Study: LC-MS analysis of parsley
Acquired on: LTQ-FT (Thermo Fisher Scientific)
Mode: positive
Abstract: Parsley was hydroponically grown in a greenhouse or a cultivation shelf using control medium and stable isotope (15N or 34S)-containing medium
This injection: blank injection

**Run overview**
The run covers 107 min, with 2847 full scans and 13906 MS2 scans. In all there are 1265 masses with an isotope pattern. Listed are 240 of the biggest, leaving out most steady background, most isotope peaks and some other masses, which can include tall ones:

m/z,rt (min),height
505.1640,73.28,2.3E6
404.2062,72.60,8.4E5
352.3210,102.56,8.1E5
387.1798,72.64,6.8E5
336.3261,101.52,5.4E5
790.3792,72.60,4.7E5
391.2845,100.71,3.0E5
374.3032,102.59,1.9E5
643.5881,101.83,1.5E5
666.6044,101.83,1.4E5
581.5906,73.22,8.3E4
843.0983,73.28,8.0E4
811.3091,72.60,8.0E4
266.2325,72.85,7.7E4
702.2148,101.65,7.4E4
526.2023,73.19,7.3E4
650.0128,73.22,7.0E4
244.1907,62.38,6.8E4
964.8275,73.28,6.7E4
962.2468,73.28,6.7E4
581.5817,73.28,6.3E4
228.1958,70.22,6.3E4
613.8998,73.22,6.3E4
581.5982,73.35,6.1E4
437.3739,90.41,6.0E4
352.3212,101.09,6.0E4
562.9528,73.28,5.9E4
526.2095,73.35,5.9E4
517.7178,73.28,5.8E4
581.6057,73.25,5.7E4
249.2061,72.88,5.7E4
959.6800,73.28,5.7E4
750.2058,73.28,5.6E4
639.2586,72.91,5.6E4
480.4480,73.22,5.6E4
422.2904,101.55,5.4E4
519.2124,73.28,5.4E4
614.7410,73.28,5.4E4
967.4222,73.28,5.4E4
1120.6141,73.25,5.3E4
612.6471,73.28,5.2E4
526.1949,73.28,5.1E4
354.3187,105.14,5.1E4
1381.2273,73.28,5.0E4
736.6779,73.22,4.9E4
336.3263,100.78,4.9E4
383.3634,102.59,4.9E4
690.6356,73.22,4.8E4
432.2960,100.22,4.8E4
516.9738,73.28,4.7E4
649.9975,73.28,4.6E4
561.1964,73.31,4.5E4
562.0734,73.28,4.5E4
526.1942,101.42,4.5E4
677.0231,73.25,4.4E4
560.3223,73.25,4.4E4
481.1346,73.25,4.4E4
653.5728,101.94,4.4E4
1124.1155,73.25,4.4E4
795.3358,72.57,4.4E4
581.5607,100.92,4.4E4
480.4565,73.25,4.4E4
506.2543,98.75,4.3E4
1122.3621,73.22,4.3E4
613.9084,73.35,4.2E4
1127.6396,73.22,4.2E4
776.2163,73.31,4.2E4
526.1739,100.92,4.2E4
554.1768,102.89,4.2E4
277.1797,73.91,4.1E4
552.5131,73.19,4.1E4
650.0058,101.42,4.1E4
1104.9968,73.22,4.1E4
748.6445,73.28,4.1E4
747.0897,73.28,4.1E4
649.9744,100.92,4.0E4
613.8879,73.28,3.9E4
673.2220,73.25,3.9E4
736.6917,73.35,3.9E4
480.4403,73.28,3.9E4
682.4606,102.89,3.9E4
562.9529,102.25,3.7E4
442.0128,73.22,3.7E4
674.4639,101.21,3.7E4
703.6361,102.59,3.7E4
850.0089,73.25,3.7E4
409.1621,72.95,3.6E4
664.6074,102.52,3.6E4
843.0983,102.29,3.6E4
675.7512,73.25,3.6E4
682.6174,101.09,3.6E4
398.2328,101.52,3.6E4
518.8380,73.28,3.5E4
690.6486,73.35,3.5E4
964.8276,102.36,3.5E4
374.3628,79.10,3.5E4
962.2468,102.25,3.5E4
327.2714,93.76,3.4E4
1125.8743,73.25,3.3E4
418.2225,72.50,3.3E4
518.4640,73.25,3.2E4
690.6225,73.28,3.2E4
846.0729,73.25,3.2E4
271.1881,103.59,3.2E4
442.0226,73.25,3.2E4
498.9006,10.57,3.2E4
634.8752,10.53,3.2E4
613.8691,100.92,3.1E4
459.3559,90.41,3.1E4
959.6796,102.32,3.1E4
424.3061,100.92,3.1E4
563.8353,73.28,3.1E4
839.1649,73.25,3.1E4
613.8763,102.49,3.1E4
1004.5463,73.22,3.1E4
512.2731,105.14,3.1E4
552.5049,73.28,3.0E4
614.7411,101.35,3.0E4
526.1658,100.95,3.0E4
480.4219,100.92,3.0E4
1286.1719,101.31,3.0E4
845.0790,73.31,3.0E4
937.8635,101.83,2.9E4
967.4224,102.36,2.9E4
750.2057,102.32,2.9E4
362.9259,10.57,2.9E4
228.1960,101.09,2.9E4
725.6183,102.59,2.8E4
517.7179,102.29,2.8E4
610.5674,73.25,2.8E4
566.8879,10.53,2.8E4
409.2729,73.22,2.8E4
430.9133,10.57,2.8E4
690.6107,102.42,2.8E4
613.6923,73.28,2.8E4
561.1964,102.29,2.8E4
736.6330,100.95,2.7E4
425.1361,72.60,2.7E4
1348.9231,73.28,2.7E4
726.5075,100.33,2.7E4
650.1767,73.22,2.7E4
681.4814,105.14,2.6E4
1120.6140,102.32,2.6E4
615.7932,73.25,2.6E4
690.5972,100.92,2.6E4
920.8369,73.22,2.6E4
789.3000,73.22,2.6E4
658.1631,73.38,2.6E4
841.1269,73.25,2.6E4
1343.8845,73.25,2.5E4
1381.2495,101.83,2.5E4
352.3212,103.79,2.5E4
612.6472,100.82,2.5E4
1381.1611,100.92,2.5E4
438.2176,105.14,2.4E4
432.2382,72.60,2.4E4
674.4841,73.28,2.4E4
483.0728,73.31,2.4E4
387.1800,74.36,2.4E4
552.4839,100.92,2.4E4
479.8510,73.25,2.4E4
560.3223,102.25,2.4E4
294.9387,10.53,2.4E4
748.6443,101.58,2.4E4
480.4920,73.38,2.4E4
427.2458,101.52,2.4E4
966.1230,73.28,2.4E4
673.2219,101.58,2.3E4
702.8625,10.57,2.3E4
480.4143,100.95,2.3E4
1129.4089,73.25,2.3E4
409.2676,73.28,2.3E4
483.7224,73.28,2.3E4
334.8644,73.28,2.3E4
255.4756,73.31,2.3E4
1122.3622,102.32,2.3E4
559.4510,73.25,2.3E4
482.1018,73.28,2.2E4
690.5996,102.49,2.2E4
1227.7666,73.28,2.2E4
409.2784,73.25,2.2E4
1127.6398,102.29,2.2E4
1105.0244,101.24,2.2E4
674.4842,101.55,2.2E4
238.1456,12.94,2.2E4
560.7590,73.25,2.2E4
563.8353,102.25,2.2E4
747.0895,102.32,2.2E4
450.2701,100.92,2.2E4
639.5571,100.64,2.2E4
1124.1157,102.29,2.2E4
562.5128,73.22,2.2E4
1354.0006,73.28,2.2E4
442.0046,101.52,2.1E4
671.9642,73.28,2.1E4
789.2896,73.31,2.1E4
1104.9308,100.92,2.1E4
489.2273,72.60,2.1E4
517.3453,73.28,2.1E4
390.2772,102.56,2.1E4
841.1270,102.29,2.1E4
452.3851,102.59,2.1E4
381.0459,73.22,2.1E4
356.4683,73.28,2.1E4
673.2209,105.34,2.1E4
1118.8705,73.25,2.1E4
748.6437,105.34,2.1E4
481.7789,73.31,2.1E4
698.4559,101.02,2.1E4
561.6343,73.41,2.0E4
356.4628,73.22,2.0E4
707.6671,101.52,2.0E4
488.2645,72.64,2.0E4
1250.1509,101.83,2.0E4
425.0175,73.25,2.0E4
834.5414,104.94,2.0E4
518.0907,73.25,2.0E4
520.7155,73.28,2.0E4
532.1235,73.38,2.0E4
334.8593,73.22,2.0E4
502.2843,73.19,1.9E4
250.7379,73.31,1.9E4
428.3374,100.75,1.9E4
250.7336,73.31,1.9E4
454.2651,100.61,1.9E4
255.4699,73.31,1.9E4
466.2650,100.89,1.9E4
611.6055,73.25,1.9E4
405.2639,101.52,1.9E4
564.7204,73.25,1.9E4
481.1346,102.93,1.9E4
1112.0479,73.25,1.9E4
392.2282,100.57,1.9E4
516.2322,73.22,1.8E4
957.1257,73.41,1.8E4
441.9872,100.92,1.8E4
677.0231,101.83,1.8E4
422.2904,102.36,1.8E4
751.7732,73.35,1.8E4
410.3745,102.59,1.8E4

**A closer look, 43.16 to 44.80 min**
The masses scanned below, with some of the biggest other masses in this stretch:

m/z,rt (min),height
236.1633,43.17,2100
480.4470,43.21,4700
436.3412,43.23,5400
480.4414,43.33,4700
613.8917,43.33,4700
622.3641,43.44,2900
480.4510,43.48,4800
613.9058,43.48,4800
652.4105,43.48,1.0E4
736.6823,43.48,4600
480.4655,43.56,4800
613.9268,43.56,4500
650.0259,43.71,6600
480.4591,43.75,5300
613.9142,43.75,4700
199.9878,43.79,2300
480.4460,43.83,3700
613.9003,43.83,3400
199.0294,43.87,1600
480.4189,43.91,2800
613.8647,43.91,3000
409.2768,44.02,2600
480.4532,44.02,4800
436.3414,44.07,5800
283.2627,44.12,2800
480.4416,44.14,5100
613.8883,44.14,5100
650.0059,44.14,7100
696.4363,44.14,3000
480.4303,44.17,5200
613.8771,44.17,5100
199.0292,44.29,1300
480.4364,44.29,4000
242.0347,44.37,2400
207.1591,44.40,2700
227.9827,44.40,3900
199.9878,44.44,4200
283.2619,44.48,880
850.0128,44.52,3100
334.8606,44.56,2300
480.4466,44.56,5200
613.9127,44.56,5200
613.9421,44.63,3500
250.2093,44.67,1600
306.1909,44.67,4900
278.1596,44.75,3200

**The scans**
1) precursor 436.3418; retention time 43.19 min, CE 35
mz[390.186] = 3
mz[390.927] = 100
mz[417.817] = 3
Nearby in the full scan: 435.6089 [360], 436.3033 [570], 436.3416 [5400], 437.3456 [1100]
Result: Ion formula probably C26H46NO4+. Some main peaks are unassigned, so the spectrum may be mixed.

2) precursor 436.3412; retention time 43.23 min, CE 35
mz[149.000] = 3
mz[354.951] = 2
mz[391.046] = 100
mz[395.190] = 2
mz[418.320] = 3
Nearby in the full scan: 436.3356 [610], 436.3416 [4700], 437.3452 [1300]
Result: Ion formula probably C26H46NO4+. Some main peaks are unassigned, so the spectrum may be mixed.

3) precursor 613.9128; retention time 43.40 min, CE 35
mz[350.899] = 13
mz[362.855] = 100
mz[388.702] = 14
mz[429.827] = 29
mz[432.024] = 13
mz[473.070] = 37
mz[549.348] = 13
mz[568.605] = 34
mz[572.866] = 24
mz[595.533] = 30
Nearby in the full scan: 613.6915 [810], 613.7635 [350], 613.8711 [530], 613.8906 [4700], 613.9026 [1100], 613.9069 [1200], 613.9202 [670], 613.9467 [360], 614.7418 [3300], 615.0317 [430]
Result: Likely inorganic or metal-containing ion. (p = 0.65) The spectrum may be mixed.

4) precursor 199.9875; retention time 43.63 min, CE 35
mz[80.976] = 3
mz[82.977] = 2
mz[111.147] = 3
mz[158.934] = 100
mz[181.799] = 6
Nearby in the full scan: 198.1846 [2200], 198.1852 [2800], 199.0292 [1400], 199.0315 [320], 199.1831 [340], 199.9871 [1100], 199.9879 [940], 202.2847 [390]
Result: Likely inorganic or metal-containing ion. (p = 0.65)

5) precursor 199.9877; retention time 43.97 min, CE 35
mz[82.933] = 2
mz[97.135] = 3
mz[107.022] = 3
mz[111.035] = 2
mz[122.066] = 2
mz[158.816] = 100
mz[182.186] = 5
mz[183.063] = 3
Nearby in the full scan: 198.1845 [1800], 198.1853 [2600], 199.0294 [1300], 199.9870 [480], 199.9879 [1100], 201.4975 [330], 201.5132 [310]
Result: Likely inorganic or metal-containing ion. This scan alone may not settle the call. (p = 0.78)

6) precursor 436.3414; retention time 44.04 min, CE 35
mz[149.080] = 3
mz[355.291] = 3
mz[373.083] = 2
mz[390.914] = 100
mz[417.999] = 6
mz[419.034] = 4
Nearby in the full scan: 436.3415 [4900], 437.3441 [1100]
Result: Ion formula probably C26H46NO4+. Some main peaks are unassigned, so the spectrum may be mixed.

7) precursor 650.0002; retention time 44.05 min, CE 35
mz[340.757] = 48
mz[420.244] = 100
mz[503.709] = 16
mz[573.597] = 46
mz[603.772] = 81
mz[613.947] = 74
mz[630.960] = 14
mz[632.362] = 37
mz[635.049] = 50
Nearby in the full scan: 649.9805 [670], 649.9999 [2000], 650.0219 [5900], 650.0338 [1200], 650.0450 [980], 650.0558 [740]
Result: Likely inorganic or metal-containing ion. (p = 0.65) The spectrum may be mixed.

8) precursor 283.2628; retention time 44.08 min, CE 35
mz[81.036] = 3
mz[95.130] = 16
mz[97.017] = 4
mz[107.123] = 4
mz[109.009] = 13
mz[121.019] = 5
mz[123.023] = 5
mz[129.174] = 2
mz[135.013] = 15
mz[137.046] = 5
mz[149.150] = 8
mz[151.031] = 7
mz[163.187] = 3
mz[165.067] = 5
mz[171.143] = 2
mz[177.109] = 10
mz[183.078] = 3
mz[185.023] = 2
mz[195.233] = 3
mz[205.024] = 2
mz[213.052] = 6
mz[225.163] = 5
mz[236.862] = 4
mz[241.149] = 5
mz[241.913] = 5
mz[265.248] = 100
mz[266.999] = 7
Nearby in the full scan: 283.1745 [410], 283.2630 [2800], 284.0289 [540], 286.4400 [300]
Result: Ion formula probably C18H35O2+. Some main peaks are unassigned, so the spectrum may be mixed.

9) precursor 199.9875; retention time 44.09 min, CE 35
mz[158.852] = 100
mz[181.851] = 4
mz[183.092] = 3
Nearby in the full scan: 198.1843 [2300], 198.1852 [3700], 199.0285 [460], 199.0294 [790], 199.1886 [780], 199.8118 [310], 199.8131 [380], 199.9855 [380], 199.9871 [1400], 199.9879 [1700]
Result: Likely inorganic or metal-containing ion. This scan alone may not settle the call. (p = 0.78) The spectrum may be mixed.

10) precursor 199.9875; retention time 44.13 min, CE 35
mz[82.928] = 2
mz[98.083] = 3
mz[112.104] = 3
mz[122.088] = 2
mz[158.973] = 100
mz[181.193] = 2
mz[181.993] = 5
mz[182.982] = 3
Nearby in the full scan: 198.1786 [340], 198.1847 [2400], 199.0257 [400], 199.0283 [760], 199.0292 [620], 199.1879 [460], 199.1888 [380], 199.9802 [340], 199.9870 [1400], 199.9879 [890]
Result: Likely inorganic or metal-containing ion. This scan alone may not settle the call. (p = 0.78) The spectrum may be mixed.

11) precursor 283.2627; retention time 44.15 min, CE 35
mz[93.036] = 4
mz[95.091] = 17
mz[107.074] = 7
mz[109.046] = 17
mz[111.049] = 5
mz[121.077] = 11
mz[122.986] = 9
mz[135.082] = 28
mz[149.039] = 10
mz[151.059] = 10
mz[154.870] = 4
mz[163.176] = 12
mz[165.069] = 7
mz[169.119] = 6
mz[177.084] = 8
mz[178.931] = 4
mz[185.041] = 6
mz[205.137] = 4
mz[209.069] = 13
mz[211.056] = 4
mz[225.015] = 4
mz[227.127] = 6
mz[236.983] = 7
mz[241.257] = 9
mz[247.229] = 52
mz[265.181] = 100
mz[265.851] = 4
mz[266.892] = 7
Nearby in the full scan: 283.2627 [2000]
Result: Ion formula probably C18H35O2+. Some main peaks are unassigned, so the spectrum may be mixed.

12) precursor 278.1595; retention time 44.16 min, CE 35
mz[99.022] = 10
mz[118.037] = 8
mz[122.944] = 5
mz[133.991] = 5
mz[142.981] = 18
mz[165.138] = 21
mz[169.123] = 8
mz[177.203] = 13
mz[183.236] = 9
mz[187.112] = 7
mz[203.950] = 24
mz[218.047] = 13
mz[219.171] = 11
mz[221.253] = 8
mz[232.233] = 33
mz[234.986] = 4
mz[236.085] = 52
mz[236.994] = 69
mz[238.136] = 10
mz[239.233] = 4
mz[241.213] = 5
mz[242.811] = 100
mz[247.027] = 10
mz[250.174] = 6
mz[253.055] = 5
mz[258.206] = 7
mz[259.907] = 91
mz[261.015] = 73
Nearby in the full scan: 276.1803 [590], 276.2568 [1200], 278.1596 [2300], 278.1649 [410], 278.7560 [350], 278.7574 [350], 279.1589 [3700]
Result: No formula scored well. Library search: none.

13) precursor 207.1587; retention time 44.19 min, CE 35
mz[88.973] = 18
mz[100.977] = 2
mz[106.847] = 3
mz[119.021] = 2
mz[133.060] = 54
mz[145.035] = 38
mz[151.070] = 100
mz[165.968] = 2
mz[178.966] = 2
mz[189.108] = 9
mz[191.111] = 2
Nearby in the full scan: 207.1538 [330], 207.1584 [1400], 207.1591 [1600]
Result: Ion formula probably C10H23O4+. This scan alone may not settle the call. Some main peaks are unassigned, so the spectrum may be mixed. The spectrum may be mixed.

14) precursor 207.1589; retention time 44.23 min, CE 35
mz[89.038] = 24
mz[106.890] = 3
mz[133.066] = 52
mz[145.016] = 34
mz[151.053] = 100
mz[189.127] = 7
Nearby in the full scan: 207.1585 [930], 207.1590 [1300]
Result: Ion formula probably C10H23O4+. This scan alone may not settle the call. Some main peaks are unassigned, so the spectrum may be mixed.

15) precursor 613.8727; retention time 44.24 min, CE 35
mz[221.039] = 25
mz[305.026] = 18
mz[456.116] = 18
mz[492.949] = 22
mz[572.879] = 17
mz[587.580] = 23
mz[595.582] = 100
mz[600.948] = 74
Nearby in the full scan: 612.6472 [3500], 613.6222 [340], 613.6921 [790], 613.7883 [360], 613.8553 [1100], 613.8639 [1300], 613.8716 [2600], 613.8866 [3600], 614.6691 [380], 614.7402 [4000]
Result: Likely inorganic or metal-containing ion. (p = 0.65) The spectrum may be mixed.

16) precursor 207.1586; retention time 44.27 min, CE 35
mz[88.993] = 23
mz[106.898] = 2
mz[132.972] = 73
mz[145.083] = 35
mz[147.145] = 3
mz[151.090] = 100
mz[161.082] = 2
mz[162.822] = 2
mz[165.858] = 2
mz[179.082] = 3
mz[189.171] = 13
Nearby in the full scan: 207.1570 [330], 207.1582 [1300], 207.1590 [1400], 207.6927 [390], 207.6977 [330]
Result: Ion formula probably C10H23O4+. This scan alone may not settle the call. Some main peaks are unassigned, so the spectrum may be mixed. The spectrum may be mixed.

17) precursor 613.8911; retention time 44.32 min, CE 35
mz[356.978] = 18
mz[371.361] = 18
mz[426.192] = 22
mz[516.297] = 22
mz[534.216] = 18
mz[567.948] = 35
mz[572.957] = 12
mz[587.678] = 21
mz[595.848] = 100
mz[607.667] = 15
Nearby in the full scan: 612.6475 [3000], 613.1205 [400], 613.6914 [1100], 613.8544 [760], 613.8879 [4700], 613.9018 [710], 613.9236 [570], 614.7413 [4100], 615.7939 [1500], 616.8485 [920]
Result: Likely inorganic or metal-containing ion. (p = 0.65)

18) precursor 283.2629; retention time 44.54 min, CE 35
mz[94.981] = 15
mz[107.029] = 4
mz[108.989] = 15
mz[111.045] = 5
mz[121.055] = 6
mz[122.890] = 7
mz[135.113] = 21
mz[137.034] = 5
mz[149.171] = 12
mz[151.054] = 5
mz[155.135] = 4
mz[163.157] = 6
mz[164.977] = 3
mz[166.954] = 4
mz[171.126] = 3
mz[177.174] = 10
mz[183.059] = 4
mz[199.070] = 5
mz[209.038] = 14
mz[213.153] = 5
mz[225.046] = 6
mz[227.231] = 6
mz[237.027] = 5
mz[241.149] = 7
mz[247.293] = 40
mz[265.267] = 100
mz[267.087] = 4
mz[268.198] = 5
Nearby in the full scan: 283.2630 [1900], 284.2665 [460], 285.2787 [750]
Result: Ion formula probably C18H35O2+. Some main peaks are unassigned, so the spectrum may be mixed.

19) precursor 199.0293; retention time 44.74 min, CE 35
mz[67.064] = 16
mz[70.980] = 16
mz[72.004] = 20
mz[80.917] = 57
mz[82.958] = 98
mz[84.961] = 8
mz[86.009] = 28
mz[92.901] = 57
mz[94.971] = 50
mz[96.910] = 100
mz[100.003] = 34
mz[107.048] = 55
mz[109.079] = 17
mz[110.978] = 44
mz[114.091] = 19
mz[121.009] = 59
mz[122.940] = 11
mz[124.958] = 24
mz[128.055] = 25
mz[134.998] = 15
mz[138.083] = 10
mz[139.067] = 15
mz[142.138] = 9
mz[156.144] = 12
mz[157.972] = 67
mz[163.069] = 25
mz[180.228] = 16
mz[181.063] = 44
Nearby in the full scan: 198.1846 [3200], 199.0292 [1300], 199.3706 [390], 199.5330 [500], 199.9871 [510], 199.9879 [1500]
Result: No formula scored well. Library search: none.

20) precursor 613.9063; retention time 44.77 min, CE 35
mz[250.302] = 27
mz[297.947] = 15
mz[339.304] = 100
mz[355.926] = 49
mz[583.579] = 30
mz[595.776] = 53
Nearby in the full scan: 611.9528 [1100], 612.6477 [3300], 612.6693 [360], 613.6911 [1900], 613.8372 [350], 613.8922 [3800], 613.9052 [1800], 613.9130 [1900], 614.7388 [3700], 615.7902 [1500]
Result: Likely inorganic or metal-containing ion. (p = 0.65) The spectrum may be mixed.

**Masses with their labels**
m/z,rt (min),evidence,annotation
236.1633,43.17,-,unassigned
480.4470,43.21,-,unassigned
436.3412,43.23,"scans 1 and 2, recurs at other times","tentatively C26H46NO4+ (the spectrum may be mixed) (perhaps background, or a peak's tail)"
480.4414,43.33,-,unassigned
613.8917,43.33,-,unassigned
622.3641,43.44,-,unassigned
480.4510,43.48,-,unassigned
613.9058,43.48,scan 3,probably an inorganic or metal-containing ion
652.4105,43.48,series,"probably a PEG-type polymer or detergent, in a series with steps of C2H4O"
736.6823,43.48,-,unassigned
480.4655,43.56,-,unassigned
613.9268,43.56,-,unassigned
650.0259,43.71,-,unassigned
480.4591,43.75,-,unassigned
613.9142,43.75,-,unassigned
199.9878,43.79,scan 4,probably an inorganic or metal-containing ion
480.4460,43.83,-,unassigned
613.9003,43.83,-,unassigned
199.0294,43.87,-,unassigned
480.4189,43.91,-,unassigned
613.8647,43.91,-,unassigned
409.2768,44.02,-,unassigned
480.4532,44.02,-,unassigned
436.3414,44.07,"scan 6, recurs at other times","tentatively C26H46NO4+ (the spectrum may be mixed) (perhaps background, or a peak's tail)"
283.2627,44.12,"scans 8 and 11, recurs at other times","tentatively C18H35O2+ (the spectrum may be mixed) (perhaps background, or a peak's tail)"
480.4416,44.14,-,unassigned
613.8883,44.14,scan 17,probably an inorganic or metal-containing ion
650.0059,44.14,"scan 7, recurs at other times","probably an inorganic or metal-containing ion (perhaps background, or a peak's tail)"
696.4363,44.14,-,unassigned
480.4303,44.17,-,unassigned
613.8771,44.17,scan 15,probably an inorganic or metal-containing ion
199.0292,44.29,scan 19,unassigned
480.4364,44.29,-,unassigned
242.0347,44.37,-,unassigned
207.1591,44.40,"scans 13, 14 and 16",tentatively C10H23O4+ (the spectrum may be mixed)
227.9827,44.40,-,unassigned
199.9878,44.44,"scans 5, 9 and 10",probably an inorganic or metal-containing ion
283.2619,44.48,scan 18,tentatively C18H35O2+ (the spectrum may be mixed)
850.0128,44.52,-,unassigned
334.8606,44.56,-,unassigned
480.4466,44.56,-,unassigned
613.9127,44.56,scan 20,probably an inorganic or metal-containing ion
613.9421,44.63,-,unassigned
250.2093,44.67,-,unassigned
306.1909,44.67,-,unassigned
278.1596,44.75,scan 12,unassigned